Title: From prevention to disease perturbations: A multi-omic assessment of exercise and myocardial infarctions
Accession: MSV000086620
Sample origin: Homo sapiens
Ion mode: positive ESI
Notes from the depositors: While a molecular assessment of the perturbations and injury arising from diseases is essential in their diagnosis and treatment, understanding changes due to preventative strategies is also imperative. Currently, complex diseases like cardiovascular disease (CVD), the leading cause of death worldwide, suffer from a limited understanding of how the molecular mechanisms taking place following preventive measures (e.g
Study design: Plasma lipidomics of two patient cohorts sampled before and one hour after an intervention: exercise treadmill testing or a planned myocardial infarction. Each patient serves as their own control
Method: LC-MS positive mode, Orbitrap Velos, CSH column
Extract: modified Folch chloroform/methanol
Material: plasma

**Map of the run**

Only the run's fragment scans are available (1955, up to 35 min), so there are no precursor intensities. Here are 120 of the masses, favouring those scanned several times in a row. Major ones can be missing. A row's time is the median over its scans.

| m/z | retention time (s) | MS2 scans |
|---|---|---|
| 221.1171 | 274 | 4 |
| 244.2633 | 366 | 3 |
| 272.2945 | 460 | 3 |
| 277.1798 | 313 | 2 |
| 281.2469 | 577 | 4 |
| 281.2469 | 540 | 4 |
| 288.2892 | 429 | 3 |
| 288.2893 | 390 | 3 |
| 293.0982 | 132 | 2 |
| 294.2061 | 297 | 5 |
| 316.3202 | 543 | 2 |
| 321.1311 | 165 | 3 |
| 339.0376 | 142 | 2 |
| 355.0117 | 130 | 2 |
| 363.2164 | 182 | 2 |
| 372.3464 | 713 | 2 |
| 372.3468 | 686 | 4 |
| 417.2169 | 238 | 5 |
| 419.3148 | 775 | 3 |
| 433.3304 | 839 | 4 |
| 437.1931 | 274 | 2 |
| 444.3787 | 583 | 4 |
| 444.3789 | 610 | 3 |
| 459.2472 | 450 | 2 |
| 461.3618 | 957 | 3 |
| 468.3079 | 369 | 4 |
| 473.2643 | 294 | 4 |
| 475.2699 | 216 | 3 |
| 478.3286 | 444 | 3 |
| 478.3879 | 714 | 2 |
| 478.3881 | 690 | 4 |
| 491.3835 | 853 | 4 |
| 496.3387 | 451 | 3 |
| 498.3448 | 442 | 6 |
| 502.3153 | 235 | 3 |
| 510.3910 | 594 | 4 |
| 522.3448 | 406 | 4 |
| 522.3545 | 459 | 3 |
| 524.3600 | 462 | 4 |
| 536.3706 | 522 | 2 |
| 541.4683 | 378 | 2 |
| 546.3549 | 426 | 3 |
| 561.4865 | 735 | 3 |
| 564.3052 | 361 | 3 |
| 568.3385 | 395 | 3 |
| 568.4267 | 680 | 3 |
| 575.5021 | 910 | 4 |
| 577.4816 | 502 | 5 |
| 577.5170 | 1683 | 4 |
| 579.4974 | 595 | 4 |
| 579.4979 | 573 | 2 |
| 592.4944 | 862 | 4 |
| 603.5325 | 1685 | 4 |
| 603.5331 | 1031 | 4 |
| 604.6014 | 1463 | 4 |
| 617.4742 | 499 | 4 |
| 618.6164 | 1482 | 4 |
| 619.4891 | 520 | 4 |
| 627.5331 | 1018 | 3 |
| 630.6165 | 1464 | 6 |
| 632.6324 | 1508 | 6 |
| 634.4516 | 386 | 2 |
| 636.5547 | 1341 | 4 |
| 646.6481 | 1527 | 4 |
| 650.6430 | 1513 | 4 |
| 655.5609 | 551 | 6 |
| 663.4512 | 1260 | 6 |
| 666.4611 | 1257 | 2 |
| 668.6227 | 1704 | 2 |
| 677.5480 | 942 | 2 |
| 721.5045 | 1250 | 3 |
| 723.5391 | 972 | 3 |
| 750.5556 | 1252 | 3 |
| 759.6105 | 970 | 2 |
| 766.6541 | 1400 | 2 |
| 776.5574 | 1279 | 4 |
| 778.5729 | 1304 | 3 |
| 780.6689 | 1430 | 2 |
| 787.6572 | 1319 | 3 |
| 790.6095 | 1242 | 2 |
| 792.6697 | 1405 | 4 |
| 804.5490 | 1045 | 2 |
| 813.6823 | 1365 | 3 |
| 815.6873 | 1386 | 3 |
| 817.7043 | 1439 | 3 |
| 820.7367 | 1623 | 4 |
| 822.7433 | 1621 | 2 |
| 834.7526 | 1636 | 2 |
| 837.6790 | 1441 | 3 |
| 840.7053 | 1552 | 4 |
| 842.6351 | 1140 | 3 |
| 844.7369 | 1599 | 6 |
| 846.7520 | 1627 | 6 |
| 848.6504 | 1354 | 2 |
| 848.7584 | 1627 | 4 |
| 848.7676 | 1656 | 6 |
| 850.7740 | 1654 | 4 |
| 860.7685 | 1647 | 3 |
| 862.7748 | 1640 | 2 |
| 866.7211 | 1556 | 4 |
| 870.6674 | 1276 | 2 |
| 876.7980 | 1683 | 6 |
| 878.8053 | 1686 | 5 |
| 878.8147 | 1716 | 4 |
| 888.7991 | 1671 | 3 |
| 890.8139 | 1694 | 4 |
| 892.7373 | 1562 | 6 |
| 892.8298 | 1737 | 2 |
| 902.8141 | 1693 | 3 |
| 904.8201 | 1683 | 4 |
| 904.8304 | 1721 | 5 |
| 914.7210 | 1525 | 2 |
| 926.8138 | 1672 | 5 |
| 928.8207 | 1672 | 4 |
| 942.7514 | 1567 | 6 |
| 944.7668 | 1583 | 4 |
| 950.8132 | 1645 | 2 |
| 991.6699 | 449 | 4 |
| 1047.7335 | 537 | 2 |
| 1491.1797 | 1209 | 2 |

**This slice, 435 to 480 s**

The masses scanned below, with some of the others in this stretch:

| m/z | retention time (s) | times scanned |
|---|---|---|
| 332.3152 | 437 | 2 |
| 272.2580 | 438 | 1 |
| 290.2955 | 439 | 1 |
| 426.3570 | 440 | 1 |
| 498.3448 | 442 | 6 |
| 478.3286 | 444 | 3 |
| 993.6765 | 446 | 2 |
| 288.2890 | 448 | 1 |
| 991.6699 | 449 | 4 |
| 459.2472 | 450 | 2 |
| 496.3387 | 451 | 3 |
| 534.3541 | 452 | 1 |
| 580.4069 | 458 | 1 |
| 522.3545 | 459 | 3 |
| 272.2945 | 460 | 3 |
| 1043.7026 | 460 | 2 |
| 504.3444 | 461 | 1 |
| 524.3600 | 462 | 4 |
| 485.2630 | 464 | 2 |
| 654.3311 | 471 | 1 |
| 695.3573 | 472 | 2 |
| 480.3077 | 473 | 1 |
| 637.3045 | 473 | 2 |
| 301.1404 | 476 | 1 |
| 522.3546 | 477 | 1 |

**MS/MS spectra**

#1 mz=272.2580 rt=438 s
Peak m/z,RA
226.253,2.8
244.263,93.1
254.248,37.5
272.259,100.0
C16H34NO2+; most likely C16H33NO2 as [M+H]+. No structure assigned.
Peak formulas, by exact mass:
- 272.259: C16H34NO2+ precursor
- 254.248: C16H32NO+
- 244.263: C15H34NO+

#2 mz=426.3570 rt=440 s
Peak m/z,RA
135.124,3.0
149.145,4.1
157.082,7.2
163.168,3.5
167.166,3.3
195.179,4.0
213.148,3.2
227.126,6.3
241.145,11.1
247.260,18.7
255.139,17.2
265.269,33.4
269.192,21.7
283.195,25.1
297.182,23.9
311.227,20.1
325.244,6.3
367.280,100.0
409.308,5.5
Tentative composition C25H48NO4+. Some main peaks are unassigned, so the spectrum may be mixed.

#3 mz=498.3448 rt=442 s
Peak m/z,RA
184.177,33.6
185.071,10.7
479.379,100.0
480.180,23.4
The ion is C24H51NO7P+. The selected precursor is its M+2 isotope peak.

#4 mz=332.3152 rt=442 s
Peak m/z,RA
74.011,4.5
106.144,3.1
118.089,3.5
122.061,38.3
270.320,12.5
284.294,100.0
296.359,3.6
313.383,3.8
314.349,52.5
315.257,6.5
Tentative composition C19H42NO3+.

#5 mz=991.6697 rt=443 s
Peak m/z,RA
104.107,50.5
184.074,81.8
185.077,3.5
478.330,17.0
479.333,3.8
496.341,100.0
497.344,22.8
The ion is C48H101N2O14P2+. Likely class: Glycerophospholipids.
Peak formulas, by exact mass:
- 184.074: C5H15NO4P+
- 104.107: C5H14NO+

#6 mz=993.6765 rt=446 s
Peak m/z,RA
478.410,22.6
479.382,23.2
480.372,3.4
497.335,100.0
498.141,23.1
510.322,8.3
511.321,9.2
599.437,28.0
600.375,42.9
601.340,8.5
Tentative composition C48H101N2O14P2+. The selected precursor is its M+2 isotope peak.

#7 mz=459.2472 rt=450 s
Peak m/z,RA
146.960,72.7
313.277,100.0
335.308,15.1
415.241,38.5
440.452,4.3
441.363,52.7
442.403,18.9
Tentative composition C21H41NaO7P+. Some main peaks are unassigned, so the spectrum may be mixed.

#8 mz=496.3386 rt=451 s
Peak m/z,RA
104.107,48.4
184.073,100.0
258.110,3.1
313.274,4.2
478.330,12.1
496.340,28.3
Fragments are those of a lysophosphatidylcholine. Mass fits LPC 16:0, C24H50NO7P, as [M+H]+.
Peak formulas, by exact mass:
- 496.340: C24H51NO7P+ precursor
- 478.330: C24H49NO6P+
- 313.274: C19H37O3+
- 184.073: C5H15NO4P+
- 104.107: C5H14NO+

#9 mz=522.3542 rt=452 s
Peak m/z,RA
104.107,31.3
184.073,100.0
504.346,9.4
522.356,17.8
[M+H]+ of LPC 18:1, C26H52NO7P (rule-based lipid annotation).
Peak formulas, by exact mass:
- 522.356: C26H53NO7P+ precursor
- 504.346: C26H51NO6P+
- 184.073: C5H15NO4P+
- 104.107: C5H14NO+

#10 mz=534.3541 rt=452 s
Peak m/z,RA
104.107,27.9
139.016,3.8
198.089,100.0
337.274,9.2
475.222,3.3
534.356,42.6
The ion is C27H53NO7P+. Likely class: Glycerophospholipids.
Peak formulas, by exact mass:
- 534.356: C27H53NO7P+ precursor
- 337.274: C21H37O3+
- 198.089: C6H17NO4P+
- 104.107: C5H14NO+
Candidates for C27H53NO7P [M]+, with the chance of each:
- 13% CCCCCC=CCC=CCCCCCCCC(=O)OCC(O)COP(=O)(OC)OCC[N+](C)(C)C (in silico)
- 87% none of these

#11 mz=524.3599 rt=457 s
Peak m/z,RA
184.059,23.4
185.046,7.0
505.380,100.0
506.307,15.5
Tentative composition C26H53NO7P+. The selected precursor is its M+2 isotope peak.

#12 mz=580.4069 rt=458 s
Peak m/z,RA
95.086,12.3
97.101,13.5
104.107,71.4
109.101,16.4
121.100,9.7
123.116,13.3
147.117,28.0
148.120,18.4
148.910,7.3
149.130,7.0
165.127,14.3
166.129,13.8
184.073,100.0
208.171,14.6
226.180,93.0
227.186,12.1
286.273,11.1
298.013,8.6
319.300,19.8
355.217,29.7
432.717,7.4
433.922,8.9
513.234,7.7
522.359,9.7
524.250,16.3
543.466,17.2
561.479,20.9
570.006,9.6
Tentative composition C28H59N3O7P+. A better scan would help confirm this.
Peak formulas, by exact mass:
- 319.300: C22H39O+
- 286.273: C17H36NO2+
- 226.180: C13H24NO2+
- 184.073: C5H15NO4P+
- 165.127: C11H17O+
- 147.117: C11H15+
- 123.116: C9H15+
- 121.100: C9H13+
- 109.101: C8H13+
- 104.107: C5H14NO+
- 97.101: C7H13+
- 95.086: C7H11+

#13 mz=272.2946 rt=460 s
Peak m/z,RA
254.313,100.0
The ion is C17H38NO+. A better scan would help confirm this. Some main peaks are unassigned, so the spectrum may be mixed.

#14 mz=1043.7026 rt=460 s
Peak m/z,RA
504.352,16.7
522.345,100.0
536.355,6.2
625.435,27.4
Elutes with scan 9, and together they fit one molecule, C26H52NO7P, as [M+H]+ there and [2M+H]+ here. That would make the ion C52H105N2O14P2+.

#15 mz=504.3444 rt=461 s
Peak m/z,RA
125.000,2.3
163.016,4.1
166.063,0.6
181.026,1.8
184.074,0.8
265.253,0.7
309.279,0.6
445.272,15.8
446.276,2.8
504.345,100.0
The ion is C26H51NO6P+. Likely class: Glycerophospholipids.
Peak formulas, by exact mass:
- 504.345: C26H51NO6P+ precursor
- 445.272: C23H42O6P+
- 265.253: C18H33O+
- 184.074: C5H15NO4P+
- 181.026: C5H10O5P+
- 163.016: C5H8O4P+
- 125.000: C2H6O4P+

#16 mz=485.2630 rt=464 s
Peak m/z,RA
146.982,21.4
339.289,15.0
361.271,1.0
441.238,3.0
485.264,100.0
C23H43NaO7P+; most likely C23H43O7P as [M+Na]+. No structure assigned. Likely class: Glycerophospholipids.
Peak formulas, by exact mass:
- 485.264: C23H43NaO7P+ precursor
- 361.271: C21H38NaO3+
- 339.289: C21H39O3+
- 146.982: C2H5NaO4P+
Candidates for C23H43O7P [M+Na]+, with the chance of each:
- 17% CCCCCCCCC=CCCCCCCCC(=O)OCC(O)COP1(=O)OCCO1 (in silico)
- 3% C=COP(=O)(O)OCC(O)COC(=O)CCCCCCCC=CCCCCCCCC (in silico)
- 80% none of these

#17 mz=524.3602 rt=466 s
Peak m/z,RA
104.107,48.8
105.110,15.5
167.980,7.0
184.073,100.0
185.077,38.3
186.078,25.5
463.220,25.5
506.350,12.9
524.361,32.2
The ion is C26H53NO7P+. Likely class: Glycerophospholipids. The selected precursor is its M+2 isotope peak.

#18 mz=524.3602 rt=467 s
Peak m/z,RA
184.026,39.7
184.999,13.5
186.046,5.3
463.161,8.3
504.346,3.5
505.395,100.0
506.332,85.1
Tentative composition C26H53NO7P+. The selected precursor is its M+2 isotope peak.

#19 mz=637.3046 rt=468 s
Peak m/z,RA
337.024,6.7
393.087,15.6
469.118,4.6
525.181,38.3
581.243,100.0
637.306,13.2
Neutral losses: C4H8 to 581.243. Candidate ion formulas, none certain: C29H49O15+, score 0.87. If right, neutral C29H48O15, [M+H]+. If C29H49O15+: assigned ions: 581.243 C25H41O15+, 525.181 C21H33O15+, 469.118 C17H25O15+, 393.087 C11H21O15+. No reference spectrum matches.

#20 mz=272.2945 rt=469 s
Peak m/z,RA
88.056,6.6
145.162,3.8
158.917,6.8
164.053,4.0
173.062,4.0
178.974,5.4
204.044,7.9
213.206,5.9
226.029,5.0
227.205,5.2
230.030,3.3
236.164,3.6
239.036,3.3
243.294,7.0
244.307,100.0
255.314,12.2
Tentative composition C17H38NO+. A better scan would help confirm this. Some main peaks are unassigned, so the spectrum may be mixed.

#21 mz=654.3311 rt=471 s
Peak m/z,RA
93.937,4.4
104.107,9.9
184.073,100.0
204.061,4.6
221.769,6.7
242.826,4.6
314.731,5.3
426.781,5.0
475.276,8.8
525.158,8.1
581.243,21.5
Fragments with one fitting formula: 104.107 C5H14NO+. Candidate ion formulas, none certain: C42H44N3O4+, score 0.09. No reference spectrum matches.

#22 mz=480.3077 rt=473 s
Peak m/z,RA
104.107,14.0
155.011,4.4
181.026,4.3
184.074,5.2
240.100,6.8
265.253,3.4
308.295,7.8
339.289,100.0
The ion is C23H47NO7P+. Likely class: Glycerophospholipids.
Peak formulas, by exact mass:
- 339.289: C21H39O3+
- 308.295: C20H38NO+
- 240.100: C8H19NO5P+
- 184.074: C5H15NO4P+
- 181.026: C5H10O5P+
- 155.011: C3H8O5P+
- 104.107: C5H14NO+

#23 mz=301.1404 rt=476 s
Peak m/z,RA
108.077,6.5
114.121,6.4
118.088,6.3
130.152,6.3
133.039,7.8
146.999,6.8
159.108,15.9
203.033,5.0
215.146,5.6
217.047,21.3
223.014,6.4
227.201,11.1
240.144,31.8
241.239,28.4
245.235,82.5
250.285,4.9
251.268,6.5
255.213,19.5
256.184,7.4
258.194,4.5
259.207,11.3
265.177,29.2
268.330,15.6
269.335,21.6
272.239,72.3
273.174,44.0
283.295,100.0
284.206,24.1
The ion is C16H22NaO4+. This ion alone may not settle the call.

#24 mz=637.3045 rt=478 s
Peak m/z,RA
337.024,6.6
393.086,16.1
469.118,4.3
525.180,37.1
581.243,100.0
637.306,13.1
Neutral losses: C4H8 to 581.243. Candidate ion formulas, none certain: C29H49O15+, score 0.86. If right, neutral C29H48O15, [M+H]+. If C29H49O15+: peaks explained: 581.243 C25H41O15+, 525.180 C21H33O15+, 469.118 C17H25O15+, 393.086 C11H21O15+. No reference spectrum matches.

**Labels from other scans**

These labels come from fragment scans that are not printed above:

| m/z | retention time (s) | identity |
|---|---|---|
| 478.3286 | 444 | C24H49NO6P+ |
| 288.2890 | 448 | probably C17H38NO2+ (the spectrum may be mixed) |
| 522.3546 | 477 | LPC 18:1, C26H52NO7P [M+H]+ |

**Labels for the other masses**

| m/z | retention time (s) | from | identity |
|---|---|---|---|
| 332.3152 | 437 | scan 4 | tentatively C19H42NO3+ |
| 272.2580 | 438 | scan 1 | probably C16H33NO2 [M+H]+ |
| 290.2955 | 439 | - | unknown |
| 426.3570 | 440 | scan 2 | tentatively C25H48NO4+ (the spectrum may be mixed) |
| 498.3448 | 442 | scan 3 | perhaps an isotope peak of C24H51NO7P+ |
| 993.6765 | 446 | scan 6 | perhaps an isotope peak of C48H101N2O14P2+ |
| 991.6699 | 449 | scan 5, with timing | probably [2M+H]+ of the molecule that gives 496.3387 (LPC 16:0) |
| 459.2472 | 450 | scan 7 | tentatively C21H41NaO7P+ (the spectrum may be mixed) |
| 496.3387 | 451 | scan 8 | LPC 16:0, C24H50NO7P [M+H]+ |
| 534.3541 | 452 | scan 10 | C27H53NO7P+ |
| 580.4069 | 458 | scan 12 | tentatively C28H59N3O7P+ |
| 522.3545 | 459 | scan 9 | LPC 18:1, C26H52NO7P [M+H]+ |
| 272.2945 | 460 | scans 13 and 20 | probably C17H38NO+ (the spectrum may be mixed) |
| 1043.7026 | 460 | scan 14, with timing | probably [2M+H]+ of the molecule that gives 522.3545 (LPC 18:1) |
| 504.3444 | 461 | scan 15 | C26H51NO6P+ |
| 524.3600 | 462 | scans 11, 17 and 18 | perhaps an isotope peak of C26H53NO7P+ |
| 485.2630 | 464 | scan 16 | probably C23H43O7P [M+Na]+ |
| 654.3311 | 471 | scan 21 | unknown |
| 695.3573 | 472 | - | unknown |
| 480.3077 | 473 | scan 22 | C23H47NO7P+ |
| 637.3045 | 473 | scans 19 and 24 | unknown |
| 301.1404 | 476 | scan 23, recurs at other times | probably C16H22NaO4+ (perhaps background, or a peak's tail) |

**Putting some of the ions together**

- At 451 s, 2 masses probably come from one molecule, LPC 16:0 (C24H50NO7P): 496.3387 [M+H]+ and 991.6699 [2M+H]+.
- At 459 s, 2 masses probably come from one molecule, LPC 18:1 (C26H52NO7P): 522.3545 [M+H]+ and 1043.7026 [2M+H]+.